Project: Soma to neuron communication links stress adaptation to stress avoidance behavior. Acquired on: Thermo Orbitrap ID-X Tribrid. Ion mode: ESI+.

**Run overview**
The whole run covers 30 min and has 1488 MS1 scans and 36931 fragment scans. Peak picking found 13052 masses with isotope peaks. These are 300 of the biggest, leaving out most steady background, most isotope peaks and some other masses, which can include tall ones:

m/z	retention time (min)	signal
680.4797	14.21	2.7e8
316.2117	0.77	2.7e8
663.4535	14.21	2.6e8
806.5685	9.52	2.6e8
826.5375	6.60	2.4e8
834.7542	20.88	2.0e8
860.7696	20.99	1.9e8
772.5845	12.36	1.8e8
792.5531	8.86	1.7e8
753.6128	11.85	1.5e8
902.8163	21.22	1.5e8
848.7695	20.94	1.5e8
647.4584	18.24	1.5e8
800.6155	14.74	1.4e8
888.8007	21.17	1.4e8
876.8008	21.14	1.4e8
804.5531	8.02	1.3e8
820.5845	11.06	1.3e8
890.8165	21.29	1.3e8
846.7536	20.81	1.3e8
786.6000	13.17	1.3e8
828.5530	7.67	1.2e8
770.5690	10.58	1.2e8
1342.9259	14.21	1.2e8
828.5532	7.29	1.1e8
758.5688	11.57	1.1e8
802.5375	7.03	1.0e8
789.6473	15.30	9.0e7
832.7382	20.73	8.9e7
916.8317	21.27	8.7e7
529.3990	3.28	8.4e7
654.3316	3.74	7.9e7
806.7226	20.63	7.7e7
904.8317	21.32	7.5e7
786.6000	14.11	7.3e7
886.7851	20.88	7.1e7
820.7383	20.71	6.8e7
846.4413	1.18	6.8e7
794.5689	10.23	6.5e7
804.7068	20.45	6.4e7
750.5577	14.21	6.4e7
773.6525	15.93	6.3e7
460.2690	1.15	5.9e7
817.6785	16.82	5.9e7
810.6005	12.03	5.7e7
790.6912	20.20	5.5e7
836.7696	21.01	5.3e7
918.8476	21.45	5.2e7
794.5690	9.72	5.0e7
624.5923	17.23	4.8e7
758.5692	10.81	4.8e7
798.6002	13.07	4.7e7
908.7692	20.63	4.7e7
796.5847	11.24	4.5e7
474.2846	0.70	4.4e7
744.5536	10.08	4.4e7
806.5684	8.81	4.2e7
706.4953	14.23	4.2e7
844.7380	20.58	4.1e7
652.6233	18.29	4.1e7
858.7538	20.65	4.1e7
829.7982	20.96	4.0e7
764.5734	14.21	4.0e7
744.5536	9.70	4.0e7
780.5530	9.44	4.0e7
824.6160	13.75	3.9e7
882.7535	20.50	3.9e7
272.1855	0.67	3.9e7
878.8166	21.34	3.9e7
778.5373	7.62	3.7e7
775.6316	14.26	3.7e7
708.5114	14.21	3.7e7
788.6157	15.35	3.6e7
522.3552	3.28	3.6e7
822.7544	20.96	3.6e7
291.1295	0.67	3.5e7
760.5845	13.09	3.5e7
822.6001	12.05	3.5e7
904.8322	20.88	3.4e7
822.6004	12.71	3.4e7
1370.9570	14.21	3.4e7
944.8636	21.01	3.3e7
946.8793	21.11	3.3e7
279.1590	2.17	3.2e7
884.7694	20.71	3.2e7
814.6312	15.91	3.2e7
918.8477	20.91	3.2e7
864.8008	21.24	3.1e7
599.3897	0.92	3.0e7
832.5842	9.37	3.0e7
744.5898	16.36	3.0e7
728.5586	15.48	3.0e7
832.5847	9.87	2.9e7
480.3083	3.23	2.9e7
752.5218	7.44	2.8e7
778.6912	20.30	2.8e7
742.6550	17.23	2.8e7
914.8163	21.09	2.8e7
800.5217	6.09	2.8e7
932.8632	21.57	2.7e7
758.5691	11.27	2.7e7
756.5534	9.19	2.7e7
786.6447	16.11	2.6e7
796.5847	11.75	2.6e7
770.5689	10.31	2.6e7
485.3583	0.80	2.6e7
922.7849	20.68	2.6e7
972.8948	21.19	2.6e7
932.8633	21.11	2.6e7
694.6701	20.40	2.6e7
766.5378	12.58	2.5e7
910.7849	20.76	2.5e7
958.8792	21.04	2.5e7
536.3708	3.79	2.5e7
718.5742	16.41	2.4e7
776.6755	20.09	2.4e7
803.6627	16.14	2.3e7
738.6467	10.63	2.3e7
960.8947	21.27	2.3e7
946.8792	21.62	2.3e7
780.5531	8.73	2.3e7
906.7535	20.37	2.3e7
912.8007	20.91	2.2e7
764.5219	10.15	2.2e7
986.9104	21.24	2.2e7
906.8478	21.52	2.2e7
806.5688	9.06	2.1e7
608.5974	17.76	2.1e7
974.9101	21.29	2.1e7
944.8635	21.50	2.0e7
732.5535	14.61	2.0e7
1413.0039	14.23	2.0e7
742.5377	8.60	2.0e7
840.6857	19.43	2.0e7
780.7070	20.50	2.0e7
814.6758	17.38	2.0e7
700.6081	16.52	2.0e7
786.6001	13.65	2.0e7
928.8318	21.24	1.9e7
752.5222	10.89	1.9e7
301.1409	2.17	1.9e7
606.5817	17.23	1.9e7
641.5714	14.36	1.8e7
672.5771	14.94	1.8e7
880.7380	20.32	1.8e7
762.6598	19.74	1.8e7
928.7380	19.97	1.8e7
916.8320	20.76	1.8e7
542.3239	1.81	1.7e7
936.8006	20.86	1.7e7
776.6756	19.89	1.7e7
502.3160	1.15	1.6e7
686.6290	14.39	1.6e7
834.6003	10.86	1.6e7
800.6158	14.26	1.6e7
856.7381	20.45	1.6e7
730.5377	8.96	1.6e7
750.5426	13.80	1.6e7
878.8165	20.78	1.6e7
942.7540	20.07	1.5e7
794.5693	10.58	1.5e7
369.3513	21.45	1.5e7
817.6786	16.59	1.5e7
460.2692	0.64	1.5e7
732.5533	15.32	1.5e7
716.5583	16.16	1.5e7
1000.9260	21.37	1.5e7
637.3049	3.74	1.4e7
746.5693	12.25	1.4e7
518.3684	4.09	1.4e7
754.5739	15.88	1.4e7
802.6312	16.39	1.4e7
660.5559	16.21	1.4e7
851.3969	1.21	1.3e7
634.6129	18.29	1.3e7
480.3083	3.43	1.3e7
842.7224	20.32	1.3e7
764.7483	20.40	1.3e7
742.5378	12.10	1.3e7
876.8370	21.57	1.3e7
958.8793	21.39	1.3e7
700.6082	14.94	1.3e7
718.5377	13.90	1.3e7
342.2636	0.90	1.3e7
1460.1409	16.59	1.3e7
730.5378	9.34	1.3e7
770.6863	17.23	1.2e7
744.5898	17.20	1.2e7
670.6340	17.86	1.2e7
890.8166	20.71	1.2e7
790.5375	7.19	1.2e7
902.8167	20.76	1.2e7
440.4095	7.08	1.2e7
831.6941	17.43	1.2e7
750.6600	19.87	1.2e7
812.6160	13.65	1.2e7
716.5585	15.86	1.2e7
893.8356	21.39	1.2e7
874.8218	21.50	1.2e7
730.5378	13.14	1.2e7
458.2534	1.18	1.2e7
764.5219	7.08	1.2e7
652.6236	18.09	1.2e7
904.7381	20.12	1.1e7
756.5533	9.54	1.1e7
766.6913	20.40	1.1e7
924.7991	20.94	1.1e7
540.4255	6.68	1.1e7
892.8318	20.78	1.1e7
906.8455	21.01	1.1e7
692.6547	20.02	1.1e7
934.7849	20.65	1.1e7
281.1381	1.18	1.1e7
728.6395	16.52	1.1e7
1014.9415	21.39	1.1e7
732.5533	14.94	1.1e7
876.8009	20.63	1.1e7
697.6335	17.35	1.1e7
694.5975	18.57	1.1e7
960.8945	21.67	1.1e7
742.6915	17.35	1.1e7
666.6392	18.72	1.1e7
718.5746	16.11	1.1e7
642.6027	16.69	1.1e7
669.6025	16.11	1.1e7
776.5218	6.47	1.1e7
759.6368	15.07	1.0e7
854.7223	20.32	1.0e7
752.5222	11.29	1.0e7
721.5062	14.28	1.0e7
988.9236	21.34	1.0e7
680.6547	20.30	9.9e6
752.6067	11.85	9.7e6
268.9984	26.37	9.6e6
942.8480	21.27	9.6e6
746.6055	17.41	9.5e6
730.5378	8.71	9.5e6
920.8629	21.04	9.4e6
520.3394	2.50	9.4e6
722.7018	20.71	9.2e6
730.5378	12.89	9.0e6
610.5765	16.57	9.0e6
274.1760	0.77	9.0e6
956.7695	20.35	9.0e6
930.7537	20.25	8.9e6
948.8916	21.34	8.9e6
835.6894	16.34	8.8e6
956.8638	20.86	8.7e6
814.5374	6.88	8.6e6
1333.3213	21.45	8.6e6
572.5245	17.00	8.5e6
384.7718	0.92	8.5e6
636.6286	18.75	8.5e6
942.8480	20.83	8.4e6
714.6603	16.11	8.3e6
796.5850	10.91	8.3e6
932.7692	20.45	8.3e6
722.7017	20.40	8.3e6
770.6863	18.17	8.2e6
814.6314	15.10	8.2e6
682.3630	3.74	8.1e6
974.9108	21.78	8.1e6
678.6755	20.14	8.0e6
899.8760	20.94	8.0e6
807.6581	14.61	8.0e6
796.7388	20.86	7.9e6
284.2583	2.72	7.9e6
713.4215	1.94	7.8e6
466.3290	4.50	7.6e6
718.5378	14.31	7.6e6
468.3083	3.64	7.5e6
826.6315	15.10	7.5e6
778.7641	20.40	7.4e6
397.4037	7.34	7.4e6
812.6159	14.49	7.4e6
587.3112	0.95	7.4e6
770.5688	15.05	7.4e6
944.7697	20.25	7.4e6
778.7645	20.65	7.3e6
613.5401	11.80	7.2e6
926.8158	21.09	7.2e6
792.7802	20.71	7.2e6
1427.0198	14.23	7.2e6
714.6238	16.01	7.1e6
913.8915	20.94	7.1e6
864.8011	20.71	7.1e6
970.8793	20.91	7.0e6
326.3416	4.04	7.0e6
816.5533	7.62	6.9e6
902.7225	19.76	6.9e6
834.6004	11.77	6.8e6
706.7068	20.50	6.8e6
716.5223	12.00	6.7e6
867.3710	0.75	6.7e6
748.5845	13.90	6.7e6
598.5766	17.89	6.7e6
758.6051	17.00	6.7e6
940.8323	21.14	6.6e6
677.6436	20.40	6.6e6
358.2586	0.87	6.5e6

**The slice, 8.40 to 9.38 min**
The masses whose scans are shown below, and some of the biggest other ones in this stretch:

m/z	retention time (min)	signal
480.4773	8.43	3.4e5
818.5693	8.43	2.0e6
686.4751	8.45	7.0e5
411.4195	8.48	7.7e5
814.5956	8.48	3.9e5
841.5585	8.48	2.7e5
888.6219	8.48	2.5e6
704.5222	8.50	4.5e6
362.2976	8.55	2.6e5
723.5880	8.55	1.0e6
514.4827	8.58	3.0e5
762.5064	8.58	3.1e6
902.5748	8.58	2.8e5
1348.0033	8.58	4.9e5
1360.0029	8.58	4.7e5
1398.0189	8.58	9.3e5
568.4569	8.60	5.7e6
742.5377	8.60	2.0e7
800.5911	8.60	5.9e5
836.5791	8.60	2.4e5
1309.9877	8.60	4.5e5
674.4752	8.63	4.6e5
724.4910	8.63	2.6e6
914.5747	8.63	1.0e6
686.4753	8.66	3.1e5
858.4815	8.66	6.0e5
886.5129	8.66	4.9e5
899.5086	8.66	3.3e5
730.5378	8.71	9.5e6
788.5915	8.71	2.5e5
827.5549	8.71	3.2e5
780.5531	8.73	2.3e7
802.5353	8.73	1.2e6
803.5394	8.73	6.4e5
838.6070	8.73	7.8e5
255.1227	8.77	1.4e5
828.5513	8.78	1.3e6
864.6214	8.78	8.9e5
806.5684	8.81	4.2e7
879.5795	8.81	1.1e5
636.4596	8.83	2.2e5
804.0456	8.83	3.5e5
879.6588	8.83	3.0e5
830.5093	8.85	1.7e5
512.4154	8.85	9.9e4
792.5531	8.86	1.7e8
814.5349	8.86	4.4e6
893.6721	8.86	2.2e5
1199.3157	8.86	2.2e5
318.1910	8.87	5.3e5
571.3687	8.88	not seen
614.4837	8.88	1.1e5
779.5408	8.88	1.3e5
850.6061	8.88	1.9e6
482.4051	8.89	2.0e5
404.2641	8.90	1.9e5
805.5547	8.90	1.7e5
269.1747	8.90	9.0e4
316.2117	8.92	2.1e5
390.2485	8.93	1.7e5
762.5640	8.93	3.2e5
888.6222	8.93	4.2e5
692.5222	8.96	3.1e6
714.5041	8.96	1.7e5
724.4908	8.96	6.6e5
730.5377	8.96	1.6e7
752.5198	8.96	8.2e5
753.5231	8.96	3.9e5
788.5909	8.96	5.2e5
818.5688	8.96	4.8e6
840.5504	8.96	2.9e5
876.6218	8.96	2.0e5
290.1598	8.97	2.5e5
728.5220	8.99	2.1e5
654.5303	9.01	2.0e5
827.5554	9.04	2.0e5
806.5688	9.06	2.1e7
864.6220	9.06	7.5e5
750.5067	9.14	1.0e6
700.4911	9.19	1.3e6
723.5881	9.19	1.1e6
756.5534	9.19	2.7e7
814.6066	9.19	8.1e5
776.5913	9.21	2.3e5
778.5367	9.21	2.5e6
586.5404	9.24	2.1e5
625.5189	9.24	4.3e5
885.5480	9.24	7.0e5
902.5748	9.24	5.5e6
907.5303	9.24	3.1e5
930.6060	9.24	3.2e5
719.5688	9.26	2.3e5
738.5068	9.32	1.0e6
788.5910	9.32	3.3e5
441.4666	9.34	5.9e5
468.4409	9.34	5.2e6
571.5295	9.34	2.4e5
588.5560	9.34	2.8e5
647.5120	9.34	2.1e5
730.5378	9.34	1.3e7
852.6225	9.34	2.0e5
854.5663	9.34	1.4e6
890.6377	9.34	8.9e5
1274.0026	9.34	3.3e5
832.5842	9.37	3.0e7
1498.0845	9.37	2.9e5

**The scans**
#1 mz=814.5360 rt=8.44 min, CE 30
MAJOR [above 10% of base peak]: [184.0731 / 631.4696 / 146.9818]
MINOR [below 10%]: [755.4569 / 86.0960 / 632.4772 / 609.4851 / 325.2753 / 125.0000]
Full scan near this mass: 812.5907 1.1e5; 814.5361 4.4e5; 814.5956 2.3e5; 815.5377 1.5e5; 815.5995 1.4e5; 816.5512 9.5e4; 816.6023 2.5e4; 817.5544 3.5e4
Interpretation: Tentative composition C45H78NNaO8P+. Confidence 0.67. Class: Glycerophospholipids.
Peak assignments:
- m/z 86.0960 C5H12N+
- m/z 146.9818 C2H5NaO4P+

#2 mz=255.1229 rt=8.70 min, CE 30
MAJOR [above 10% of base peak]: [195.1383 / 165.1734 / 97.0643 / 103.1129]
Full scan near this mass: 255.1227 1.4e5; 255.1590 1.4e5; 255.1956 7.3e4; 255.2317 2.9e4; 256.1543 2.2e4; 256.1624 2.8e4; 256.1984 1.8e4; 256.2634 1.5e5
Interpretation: Tentative composition C13H19O5+. Another ion of the same compound would help confirm this. Confidence 0.75. The spectrum may be mixed.
Peak assignments:
- m/z 97.0643 C6H9O+

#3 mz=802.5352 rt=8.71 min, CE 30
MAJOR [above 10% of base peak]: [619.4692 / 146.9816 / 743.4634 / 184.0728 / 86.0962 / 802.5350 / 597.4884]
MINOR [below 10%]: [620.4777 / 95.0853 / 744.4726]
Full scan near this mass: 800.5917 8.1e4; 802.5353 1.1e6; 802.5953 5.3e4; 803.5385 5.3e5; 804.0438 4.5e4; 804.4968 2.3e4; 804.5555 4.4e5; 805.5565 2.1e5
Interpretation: C44H78NNaO8P+; most likely C44H78NO8P as [M+Na]+. No structure assigned. Confidence 0.96. Class: Glycerophospholipids.
Peak assignments:
- m/z 86.0962 C5H12N+
- m/z 146.9816 C2H5NaO4P+
- m/z 802.5350 precursor

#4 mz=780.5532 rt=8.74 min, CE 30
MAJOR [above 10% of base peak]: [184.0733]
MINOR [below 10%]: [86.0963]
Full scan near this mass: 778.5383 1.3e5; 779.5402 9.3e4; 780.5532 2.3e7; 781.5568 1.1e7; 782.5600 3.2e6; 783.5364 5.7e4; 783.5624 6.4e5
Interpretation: Elutes with scan 3, and together they fit one molecule, C44H78NO8P, as [M+Na]+ there and [M+H]+ here. That would make the ion C44H79NO8P+.
Peak assignments:
- m/z 184.0733 C5H15NO4P+

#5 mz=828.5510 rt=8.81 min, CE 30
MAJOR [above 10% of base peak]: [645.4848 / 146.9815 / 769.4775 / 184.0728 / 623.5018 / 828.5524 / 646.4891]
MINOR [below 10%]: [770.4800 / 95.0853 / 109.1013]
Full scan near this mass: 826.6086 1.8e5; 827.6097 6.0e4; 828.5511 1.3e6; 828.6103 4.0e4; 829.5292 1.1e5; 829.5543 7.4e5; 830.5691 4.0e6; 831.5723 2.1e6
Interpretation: C46H80NNaO8P+; most likely C46H80NO8P as [M+Na]+. No structure assigned. Confidence 0.96. Class: Glycerophospholipids.
Peak assignments:
- m/z 146.9815 C2H5NaO4P+
- m/z 623.5018 C41H67O4+
- m/z 769.4775 C43H71NaO8P+ (C3H9N lost)
- m/z 828.5524 precursor

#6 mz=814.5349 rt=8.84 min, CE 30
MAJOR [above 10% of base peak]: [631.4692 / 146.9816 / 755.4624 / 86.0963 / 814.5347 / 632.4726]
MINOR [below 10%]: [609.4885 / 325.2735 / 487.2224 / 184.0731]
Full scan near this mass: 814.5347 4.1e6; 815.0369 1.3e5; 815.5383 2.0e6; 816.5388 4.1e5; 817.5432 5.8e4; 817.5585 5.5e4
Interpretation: C45H78NNaO8P+; most likely C45H78NO8P as [M+Na]+. No structure assigned. Confidence 0.99. Class: Glycerophospholipids.
Peak assignments:
- m/z 86.0963 C5H12N+
- m/z 146.9816 C2H5NaO4P+
- m/z 325.2735 C20H37O3+
- m/z 487.2224 C25H37NaO6P+
- m/z 755.4624 C42H69NaO8P+ (C3H9N lost)
- m/z 814.5347 precursor

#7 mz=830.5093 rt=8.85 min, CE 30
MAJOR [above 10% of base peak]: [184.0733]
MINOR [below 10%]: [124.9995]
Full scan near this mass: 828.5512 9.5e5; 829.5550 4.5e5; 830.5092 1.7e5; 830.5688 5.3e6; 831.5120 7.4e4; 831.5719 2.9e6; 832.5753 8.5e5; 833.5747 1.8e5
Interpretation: Tentative composition C45H78KNO8P+.

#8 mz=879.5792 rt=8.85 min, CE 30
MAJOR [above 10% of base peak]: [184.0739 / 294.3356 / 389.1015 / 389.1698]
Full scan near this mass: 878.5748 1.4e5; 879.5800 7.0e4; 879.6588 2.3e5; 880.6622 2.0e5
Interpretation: Tentative composition C45H85NO13P+. What was isolated is the M+1 isotope of that ion. Confidence 0.57. The spectrum may be mixed.

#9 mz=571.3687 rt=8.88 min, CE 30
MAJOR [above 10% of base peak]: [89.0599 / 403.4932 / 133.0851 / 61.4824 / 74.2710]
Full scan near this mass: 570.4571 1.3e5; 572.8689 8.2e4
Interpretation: Tentative composition C27H55O12+. Much of the strong signal is not assigned to this ion.

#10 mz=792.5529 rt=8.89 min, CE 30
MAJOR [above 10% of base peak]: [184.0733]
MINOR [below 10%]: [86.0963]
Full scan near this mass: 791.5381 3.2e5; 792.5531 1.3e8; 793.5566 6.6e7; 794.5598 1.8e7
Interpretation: Comes out with scan 6, and together they fit one molecule, C45H78NO8P, as [M+Na]+ there and [M+H]+ here. So this ion is probably C45H79NO8P+.
Peak assignments:
- m/z 184.0733 C5H15NO4P+

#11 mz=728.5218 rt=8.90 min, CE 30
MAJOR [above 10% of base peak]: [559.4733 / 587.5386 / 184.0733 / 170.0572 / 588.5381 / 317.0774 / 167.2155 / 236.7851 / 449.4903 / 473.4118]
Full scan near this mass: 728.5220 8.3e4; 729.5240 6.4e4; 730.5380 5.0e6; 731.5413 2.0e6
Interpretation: Tentative composition C40H75NO8P+. Confidence 0.69.
Peak assignments:
- m/z 170.0572 C4H13NO4P+
- m/z 184.0733 C5H15NO4P+
- m/z 317.0774 C13H18O7P+
- m/z 473.4118 C28H58O3P+
- m/z 559.4733 C39H61NO+•
- m/z 587.5386 C39H71O3+
Candidates for C40H74NO8P [M+H]+, with the chance of each:
- PE-NMe2(15:0/18:3(9Z,12Z,15Z)), CCC=CCC=CCC=CCCCCCCCC(=O)OC(COC(=O)CCCCCCCCCCCCCC)COP(=O)(O)OCCN(C)C: 9%
- PE-NMe2(18:3(9Z,12Z,15Z)/15:0), CCC=CCC=CCC=CCCCCCCCC(=O)OCC(COP(=O)(O)OCCN(C)C)OC(=O)CCCCCCCCCCCCCC: 5%
- PE-NMe2(15:0/18:3(6Z,9Z,12Z)), CCCCCC=CCC=CCC=CCCCCC(=O)OC(COC(=O)CCCCCCCCCCCCCC)COP(=O)(O)OCCN(C)C: 5%
- PE-NMe2(18:3(6Z,9Z,12Z)/15:0), CCCCCC=CCC=CCC=CCCCCC(=O)OCC(COP(=O)(O)OCCN(C)C)OC(=O)CCCCCCCCCCCCCC: 5%
- not listed: 76%

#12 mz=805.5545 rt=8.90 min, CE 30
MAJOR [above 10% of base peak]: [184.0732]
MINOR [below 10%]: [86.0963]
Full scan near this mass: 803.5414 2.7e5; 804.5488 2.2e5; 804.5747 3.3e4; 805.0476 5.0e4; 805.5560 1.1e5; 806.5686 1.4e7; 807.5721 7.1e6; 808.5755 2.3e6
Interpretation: Probably PC 38:7, C46H78NO8P, as [M+H]+. What was isolated is the M+1 isotope of that ion. Confidence 0.81.

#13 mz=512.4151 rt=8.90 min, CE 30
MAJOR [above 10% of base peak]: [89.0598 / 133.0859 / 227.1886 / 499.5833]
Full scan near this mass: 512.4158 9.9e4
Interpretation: C26H58NO8+; most likely C26H54O8 as [M+NH4]+. No structure assigned. Confidence 0.72.
Peak assignments:
- m/z 89.0598 C4H9O2+
- m/z 133.0859 C6H13O3+
Candidates for C26H54O8 [M+NH4]+, with the chance of each:
- Dodecylheptaglycol, CCCCCCCCCCCCOCCOCCOCCOCCOCCOCCOCCO: 26%
- CCCCCCOCCOCCOCCOCCOCCOCCOCCOCCCCCC: 13%
- CCCCCCCOCCOCCOCCOCCOCCOCCOCCOCCCCC: 10%
- not listed: 51%

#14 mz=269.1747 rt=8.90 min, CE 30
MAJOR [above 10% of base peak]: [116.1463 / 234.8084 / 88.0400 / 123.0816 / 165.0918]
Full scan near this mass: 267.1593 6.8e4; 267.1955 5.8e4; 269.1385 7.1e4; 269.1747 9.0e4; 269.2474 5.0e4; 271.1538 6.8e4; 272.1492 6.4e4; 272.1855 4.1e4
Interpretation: Tentative composition C15H25O4+. Another ion of the same compound would help confirm this. Much of the strong signal is not assigned to this ion. The spectrum may be mixed.

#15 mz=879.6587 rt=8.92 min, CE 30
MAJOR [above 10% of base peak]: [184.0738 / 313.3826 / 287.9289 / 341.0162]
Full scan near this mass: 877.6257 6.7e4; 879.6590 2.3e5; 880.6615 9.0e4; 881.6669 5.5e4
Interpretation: C50H92N2O8P+; most likely C50H88NO8P as [M+NH4]+. No structure assigned. Confidence 0.72.
Peak assignments:
- m/z 184.0738 C5H15NO4P+

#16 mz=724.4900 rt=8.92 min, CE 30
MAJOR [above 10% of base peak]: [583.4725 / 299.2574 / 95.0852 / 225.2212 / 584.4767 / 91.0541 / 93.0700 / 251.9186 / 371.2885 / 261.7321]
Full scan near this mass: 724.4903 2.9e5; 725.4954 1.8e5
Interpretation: [M+H]+ of PE 35:5, C40H70NO8P (rule-based lipid annotation).
Peak assignments:
- m/z 91.0541 C7H7+
- m/z 93.0700 C7H9+
- m/z 95.0852 C7H11+
- m/z 225.2212 C15H29O+
- m/z 299.2574 C18H35O3+
- m/z 583.4725 C38H63O4+

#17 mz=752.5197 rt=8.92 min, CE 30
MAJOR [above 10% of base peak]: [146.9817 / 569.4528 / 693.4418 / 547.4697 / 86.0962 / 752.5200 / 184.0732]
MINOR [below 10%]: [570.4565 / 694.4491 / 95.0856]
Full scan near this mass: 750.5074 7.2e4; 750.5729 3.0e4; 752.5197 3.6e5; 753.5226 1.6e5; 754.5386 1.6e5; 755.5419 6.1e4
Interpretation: C40H76NNaO8P+; most likely C40H76NO8P as [M+Na]+. No structure assigned. Confidence 0.82. Class: Glycerophospholipids.
Peak assignments:
- m/z 86.0962 C5H12N+
- m/z 95.0856 C7H11+
- m/z 146.9817 C2H5NaO4P+
- m/z 752.5200 precursor

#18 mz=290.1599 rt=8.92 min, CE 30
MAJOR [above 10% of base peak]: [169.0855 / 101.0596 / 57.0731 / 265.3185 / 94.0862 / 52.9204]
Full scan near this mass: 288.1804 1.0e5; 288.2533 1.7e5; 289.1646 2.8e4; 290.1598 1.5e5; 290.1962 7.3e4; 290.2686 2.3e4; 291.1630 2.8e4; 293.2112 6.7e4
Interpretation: Composition C13H24NO6+; not identified further. A better scan would help confirm this. Confidence 0.92.
Peak assignments:
- m/z 101.0596 C5H9O2+
- m/z 169.0855 C9H13O3+
Candidates for C13H23NO6 [M+H]+, with the chance of each:
- diethyl 2-[(2S)-4-methyl-1-nitropentan-2-yl]propanedioate, CCOC(=O)C(C(=O)OCC)C(CC(C)C)C[N+](=O)[O-]: 15%
- not listed: 85%

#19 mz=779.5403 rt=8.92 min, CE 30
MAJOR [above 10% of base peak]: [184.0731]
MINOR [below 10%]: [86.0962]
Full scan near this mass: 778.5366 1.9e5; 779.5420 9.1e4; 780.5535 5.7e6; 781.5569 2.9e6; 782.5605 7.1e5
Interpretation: Tentative composition C44H77NO8P+.

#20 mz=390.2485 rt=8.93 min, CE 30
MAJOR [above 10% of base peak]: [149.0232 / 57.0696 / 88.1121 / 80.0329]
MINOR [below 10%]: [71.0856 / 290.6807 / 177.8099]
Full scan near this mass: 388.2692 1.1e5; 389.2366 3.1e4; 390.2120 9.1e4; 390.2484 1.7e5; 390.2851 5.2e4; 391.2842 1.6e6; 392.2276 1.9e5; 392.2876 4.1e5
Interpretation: Fragments with one fitting formula: 88.1121 C5H14N+, 71.0856 C5H11+, 57.0696 C4H9+. Formula: undetermined. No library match.

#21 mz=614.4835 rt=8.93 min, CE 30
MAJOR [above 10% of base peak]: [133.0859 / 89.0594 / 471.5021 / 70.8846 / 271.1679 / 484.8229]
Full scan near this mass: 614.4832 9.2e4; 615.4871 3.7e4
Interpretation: Tentative composition C31H68NO10+. Confidence 0.69.
Peak assignments:
- m/z 89.0594 C4H9O2+
- m/z 133.0859 C6H13O3+
- m/z 271.1679 C18H23O2+
Candidates for C31H64O10 [M+NH4]+, with the chance of each:
- CCCCCCCCCCCCCOCCOCCOCCOCCOCCOCCOCCOCCOCCO: 22%
- not listed: 78%

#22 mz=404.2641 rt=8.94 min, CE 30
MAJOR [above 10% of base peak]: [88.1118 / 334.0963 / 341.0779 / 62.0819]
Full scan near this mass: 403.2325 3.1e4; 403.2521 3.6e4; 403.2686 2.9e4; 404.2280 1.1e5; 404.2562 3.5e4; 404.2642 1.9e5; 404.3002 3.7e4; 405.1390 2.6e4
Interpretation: Tentative composition C20H38NO7+. A better scan would help confirm this. Much of the strong signal is not assigned to this ion.

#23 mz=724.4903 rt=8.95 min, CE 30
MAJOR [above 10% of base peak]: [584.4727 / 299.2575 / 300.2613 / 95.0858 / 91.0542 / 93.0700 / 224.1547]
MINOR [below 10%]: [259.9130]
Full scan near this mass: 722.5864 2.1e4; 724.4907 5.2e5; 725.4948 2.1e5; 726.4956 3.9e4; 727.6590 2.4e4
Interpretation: Composition C40H71NO8P+; not identified further.

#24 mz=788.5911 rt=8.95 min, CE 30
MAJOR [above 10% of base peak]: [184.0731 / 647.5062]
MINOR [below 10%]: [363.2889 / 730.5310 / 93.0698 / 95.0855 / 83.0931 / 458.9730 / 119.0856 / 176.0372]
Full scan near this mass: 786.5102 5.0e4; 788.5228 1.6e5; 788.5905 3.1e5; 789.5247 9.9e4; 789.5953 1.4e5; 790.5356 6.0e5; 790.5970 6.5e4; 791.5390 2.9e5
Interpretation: Tentative composition C42H83N3O8P+. Another ion of the same compound would help confirm this. Confidence 0.73.
Peak assignments:
- m/z 93.0698 C7H9+
- m/z 95.0855 C7H11+
- m/z 184.0731 C5H15NO4P+
- m/z 363.2889 C23H39O3+

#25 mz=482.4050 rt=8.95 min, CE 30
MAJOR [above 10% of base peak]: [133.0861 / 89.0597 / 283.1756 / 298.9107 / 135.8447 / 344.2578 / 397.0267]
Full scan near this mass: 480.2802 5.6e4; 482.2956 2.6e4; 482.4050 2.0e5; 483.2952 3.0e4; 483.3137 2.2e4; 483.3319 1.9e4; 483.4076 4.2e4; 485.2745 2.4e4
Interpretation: C25H56NO7+; most likely C25H52O7 as [M+NH4]+. No structure assigned.

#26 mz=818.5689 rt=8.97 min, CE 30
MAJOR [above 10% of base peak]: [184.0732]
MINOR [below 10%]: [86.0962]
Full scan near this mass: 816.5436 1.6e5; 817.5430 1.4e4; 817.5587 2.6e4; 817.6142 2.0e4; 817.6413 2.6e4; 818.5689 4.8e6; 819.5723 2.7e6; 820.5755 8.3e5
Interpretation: C47H81NO8P+; most likely C47H80NO8P as [M+H]+. No structure assigned. Confidence 0.94. Class: Glycerophospholipids.
Peak assignments:
- m/z 184.0732 C5H15NO4P+

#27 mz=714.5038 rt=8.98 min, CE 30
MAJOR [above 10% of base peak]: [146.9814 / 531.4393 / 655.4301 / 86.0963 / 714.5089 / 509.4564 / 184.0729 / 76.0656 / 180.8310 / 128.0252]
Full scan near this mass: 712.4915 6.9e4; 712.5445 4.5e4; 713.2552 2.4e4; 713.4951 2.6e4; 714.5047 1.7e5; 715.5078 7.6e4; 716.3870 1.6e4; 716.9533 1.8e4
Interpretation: C37H74NNaO8P+; most likely C37H74NO8P as [M+Na]+. No structure assigned. Confidence 0.96. Class: Glycerophospholipids.
Peak assignments:
- m/z 86.0963 C5H12N+
- m/z 146.9814 C2H5NaO4P+
- m/z 509.4564 C32H61O4+
- m/z 531.4393 C34H59O4+
- m/z 655.4301 C34H65NaO8P+ (C3H9N lost)
- m/z 714.5089 precursor

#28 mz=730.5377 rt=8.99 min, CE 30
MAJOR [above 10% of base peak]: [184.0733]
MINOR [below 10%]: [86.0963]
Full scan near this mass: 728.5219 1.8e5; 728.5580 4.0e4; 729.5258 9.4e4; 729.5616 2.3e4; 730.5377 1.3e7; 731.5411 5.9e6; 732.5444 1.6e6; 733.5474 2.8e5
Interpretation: Composition C40H77NO8P+; not identified further. Confidence 1.00. Class: Glycerophospholipids.
Peak assignments:
- m/z 184.0733 C5H15NO4P+

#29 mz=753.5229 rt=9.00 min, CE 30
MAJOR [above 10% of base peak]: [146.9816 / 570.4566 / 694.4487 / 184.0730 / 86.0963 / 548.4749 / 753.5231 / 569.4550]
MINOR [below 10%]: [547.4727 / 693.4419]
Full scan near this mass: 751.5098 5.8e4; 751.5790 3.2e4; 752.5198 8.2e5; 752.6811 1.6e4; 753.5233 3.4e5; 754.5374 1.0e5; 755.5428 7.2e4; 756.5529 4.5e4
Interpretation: Probably PC 32:2, C40H76NO8P, as [M+Na]+. What was isolated is the M+1 isotope of that ion. Confidence 0.76.

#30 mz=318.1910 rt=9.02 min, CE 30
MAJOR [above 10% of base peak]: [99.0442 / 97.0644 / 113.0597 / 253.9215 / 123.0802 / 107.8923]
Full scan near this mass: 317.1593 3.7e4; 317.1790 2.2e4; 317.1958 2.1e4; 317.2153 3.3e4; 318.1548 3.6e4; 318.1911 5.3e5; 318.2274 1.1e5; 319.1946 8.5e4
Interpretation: C15H28NO6+; most likely C15H24O6 as [M+NH4]+. No structure assigned. Confidence 0.74.
Peak assignments:
- m/z 97.0644 C6H9O+
- m/z 99.0442 C5H7O2+
- m/z 113.0597 C6H9O2+
- m/z 123.0802 C8H11O+

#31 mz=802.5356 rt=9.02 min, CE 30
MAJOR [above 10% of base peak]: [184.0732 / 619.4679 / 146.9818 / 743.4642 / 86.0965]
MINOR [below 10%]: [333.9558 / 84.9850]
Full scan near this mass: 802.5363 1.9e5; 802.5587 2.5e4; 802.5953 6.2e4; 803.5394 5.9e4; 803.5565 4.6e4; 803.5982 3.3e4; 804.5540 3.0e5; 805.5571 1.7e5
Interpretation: Tentative composition C44H78NNaO8P+. Confidence 0.87. Class: Glycerophospholipids.
Peak assignments:
- m/z 86.0965 C5H12N+
- m/z 146.9818 C2H5NaO4P+

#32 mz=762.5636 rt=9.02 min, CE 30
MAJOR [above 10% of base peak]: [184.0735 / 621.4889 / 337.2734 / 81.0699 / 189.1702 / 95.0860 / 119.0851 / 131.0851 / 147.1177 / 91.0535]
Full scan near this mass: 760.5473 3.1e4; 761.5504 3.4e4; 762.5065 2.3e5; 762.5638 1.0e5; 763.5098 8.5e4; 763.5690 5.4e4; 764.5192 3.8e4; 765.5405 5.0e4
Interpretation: Fragments with one fitting formula: 131.0851 C10H11+, 119.0851 C9H11+, 81.0699 C6H9+. Formula: undetermined. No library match. The spectrum may be mixed.

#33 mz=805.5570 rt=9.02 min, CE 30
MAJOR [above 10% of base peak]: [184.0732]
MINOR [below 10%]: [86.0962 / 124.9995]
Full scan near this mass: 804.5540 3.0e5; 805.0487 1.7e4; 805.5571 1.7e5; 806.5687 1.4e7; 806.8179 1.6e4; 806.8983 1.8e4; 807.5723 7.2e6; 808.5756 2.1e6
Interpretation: Lipid PC 38:7 (C46H78NO8P, [M+H]+); chains and positions are not fixed. What was isolated is the M+1 isotope of that ion. Confidence 0.92.

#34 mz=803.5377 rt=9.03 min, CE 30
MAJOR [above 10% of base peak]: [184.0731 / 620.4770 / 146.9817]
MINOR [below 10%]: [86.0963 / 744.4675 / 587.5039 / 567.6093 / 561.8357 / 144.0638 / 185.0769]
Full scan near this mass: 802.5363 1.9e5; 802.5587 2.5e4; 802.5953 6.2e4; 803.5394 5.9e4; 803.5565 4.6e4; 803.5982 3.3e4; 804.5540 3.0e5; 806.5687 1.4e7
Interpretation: Composition C44H78NNaO8P+; not identified further. Confidence 0.96. Class: Glycerophospholipids. What was isolated is the M+1 isotope of that ion. The spectrum may be mixed.

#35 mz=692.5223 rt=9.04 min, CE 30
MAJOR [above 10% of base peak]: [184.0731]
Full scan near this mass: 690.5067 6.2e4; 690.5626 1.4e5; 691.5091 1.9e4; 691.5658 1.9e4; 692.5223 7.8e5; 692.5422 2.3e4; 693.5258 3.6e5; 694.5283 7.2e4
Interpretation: Comes out with scan 27, and the two masses fit one molecule, C37H74NO8P, as [M+Na]+ there and [M+H]+ here. So this ion is probably C37H75NO8P+.
Peak assignments:
- m/z 184.0731 C5H15NO4P+

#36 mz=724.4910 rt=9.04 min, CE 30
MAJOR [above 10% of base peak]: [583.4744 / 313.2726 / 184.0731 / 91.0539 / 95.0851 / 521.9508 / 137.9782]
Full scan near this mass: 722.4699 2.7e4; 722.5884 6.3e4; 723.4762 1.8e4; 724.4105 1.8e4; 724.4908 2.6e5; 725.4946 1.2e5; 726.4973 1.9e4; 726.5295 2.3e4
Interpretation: Composition C40H71NO8P+; not identified further.

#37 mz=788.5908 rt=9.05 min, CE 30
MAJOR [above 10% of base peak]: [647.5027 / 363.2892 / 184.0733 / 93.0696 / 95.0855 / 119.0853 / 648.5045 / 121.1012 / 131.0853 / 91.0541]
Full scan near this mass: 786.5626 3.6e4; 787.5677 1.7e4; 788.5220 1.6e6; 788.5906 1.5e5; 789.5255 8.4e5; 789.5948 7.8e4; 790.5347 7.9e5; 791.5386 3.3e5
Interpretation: Tentative composition C42H83N3O8P+. Another ion of the same compound would help confirm this. Confidence 0.76. The spectrum may be mixed.
Peak assignments:
- m/z 91.0541 C7H7+
- m/z 93.0696 C7H9+
- m/z 95.0855 C7H11+
- m/z 119.0853 C9H11+
- m/z 121.1012 C9H13+
- m/z 131.0853 C10H11+
- m/z 184.0733 C5H15NO4P+
- m/z 363.2892 C23H39O3+
- m/z 647.5027 C39H70NO4P+•

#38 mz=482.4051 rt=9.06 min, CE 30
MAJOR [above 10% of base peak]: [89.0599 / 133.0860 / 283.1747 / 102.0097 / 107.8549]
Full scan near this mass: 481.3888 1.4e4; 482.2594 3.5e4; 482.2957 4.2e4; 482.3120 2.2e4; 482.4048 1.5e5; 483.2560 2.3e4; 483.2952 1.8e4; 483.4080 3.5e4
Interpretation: C25H56NO7+; most likely C25H52O7 as [M+NH4]+. No structure assigned. Confidence 0.87. Class: Organooxygen compounds. A better scan would help confirm this.
Peak assignments:
- m/z 283.1747 C12H27O7+
Candidates for C25H52O7 [M+NH4]+, with the chance of each:
- CCCCCCCCCCCCCOCCOCCOCCOCCOCCOCCO: 25%
- CCCCCCCCCCCC(C)OCCOCCOCCOCCOCCOCCO (in silico): 5%
- not listed: 70%

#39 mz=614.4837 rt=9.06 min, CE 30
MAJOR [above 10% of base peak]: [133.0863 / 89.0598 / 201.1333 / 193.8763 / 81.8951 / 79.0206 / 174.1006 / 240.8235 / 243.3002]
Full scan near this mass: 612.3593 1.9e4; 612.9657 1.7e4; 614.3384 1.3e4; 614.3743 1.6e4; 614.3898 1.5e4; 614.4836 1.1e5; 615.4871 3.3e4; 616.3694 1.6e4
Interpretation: Tentative composition C31H68NO10+.

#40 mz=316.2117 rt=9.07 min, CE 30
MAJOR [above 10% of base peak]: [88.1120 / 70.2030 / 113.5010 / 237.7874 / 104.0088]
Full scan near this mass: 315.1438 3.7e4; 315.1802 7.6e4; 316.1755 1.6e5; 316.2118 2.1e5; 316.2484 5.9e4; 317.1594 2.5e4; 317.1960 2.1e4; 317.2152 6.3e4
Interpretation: Tentative composition C16H30NO5+. A better scan would help confirm this. Much of the strong signal is not assigned to this ion. The spectrum may be mixed.

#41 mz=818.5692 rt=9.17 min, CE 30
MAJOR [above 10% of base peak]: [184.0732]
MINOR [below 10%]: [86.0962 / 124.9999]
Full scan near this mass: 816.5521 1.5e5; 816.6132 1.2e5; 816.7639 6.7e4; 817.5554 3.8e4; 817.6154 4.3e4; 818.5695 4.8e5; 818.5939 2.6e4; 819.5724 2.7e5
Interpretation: Composition C47H81NO8P+; not identified further. Confidence 0.94. Class: Glycerophospholipids.
Peak assignments:
- m/z 184.0732 C5H15NO4P+

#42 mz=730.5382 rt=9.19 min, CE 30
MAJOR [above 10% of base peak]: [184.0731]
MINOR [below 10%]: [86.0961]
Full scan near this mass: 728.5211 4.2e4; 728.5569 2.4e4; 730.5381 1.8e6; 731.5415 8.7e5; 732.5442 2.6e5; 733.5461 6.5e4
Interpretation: Composition C40H77NO8P+; not identified further. Confidence 1.00. Class: Glycerophospholipids.
Peak assignments:
- m/z 184.0731 C5H15NO4P+

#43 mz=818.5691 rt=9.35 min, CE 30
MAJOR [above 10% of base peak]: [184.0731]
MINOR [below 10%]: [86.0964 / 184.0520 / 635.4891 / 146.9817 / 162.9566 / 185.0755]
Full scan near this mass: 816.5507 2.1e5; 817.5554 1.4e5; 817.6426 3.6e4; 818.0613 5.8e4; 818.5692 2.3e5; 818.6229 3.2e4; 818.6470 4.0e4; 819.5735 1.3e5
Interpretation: C47H81NO8P+; most likely C47H80NO8P as [M+H]+. No structure assigned. Confidence 0.93. Class: Glycerophospholipids.
Peak assignments:
- m/z 86.0964 C5H12N+
- m/z 184.0731 C5H15NO4P+

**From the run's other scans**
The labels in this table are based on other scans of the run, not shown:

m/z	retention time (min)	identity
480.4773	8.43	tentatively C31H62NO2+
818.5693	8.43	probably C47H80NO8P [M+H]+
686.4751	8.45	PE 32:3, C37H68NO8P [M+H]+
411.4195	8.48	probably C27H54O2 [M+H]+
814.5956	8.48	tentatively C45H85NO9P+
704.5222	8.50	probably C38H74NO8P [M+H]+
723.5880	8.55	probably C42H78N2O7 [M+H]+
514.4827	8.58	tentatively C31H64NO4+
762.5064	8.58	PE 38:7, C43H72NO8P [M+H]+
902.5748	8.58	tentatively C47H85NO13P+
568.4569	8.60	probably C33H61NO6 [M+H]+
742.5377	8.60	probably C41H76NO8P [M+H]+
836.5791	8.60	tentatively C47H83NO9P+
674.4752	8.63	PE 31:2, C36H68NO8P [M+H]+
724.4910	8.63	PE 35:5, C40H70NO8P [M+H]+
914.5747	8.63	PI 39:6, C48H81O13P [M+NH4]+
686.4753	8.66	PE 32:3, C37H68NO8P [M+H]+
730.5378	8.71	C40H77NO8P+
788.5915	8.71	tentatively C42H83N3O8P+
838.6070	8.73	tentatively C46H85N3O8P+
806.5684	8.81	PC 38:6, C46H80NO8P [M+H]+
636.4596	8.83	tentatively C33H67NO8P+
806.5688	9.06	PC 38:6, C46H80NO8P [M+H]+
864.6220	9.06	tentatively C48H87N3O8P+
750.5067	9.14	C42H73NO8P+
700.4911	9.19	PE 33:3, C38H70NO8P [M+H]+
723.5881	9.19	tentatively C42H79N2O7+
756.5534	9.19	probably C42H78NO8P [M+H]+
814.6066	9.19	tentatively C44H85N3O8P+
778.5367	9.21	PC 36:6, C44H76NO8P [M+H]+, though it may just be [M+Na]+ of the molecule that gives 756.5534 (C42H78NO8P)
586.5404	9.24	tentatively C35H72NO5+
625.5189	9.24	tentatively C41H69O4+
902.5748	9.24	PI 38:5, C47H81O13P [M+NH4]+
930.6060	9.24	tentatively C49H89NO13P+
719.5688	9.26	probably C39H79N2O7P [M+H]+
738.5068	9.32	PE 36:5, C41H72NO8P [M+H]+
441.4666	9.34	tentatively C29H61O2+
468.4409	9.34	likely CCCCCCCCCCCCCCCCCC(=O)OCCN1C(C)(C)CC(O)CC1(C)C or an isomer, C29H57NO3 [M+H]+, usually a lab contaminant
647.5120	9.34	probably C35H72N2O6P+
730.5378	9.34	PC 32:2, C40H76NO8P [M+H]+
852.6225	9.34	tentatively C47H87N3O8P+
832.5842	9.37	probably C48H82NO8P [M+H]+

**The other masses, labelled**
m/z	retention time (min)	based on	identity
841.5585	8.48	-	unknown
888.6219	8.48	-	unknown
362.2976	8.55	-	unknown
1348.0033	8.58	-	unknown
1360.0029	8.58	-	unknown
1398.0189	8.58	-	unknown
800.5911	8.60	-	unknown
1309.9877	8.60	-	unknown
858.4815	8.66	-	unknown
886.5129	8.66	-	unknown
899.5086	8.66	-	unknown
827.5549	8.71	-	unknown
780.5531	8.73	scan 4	probably C44H78NO8P [M+H]+
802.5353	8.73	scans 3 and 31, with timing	probably [M+Na]+ of the molecule that gives 780.5531 (C44H78NO8P)
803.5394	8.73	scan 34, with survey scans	probably an isotope peak of 802.5353
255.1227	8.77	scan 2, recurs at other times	tentatively C13H19O5+ (the spectrum may be mixed) (perhaps background, or a peak's tail)
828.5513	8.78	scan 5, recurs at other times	probably C46H80NO8P [M+Na]+ (perhaps background, or a peak's tail)
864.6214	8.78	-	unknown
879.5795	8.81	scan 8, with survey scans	probably an isotope peak of 878.5763
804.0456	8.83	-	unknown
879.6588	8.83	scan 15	probably C50H88NO8P [M+NH4]+
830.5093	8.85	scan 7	tentatively C45H78KNO8P+
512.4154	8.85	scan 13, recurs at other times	probably C26H54O8 [M+NH4]+ (perhaps background, or a peak's tail)
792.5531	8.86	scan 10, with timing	probably [M+H]+ of the molecule that gives 814.5349 (C45H78NO8P)
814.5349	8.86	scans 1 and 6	probably C45H78NO8P [M+Na]+
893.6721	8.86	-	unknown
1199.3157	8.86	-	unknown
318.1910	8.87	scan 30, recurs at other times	probably C15H24O6 [M+NH4]+ (perhaps background, or a peak's tail)
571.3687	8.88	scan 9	tentatively C27H55O12+ (the spectrum may be mixed) (not in the survey scan, so doubtful)
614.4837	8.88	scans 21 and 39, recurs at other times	tentatively C31H68NO10+ (perhaps background, or a peak's tail)
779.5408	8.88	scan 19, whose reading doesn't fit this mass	unknown
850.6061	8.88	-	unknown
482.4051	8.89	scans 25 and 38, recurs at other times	probably C25H52O7 [M+NH4]+ (perhaps background, or a peak's tail)
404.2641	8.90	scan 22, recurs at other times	tentatively C20H38NO7+ (the spectrum may be mixed) (perhaps background, or a peak's tail)
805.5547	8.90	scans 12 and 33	perhaps an isotope peak of C46H79NO8P+
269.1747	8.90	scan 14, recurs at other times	tentatively C15H25O4+ (the spectrum may be mixed) (perhaps background, or a peak's tail)
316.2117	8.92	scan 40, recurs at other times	tentatively C16H30NO5+ (the spectrum may be mixed) (perhaps background, or a peak's tail)
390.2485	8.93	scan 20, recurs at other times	unknown (perhaps background, or a peak's tail)
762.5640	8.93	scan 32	unknown
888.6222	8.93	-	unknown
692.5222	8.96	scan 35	probably C37H74NO8P [M+H]+
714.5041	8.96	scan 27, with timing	probably [M+Na]+ of the molecule that gives 692.5222 (C37H74NO8P)
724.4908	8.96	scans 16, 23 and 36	PE 35:5, C40H70NO8P [M+H]+
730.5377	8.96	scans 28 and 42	C40H77NO8P+
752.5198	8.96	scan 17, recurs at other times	probably C40H76NO8P [M+Na]+ (perhaps background, or a peak's tail)
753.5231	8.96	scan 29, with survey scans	probably an isotope peak of 752.5198
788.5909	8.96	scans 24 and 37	tentatively C42H83N3O8P+
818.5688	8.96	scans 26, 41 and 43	probably C47H80NO8P [M+H]+
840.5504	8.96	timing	probably [M+Na]+ of the molecule that gives 818.5688 (C47H80NO8P)
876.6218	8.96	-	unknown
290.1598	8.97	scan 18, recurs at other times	probably C13H24NO6+ (perhaps background, or a peak's tail)
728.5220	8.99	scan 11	tentatively C40H75NO8P+
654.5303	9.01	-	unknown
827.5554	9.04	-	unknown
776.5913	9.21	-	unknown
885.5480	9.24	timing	probably [M+H]+ of the molecule that gives 902.5748 (PI 38:5)
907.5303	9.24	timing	probably [M+Na]+ of the molecule that gives 902.5748 (PI 38:5)
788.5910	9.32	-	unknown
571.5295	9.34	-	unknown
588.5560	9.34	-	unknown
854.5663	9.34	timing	probably [M+Na]+ of the molecule that gives 832.5842 (C48H82NO8P)
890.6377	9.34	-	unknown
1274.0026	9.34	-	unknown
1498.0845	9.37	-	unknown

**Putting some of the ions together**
- At 8.73 min, 2 masses probably come from one molecule, C44H78NO8P: 780.5531 [M+H]+ and 802.5353 [M+Na]+.
- At 8.86 min, 2 masses probably come from one molecule, C45H78NO8P: 814.5349 [M+Na]+ and 792.5531 [M+H]+.
- At 8.96 min, 2 masses probably come from one molecule, C47H80NO8P: 818.5688 [M+H]+ and 840.5504 [M+Na]+.
- At 8.96 min, 2 masses probably come from one molecule, C37H74NO8P: 692.5222 [M+H]+ and 714.5041 [M+Na]+.
- At 9.24 min, 3 masses probably come from one molecule, PI 38:5 (C47H81O13P): 902.5748 [M+NH4]+, 885.5480 [M+H]+ and 907.5303 [M+Na]+.
- At 9.37 min, 2 masses probably come from one molecule, C48H82NO8P: 832.5842 [M+H]+ and 854.5663 [M+Na]+.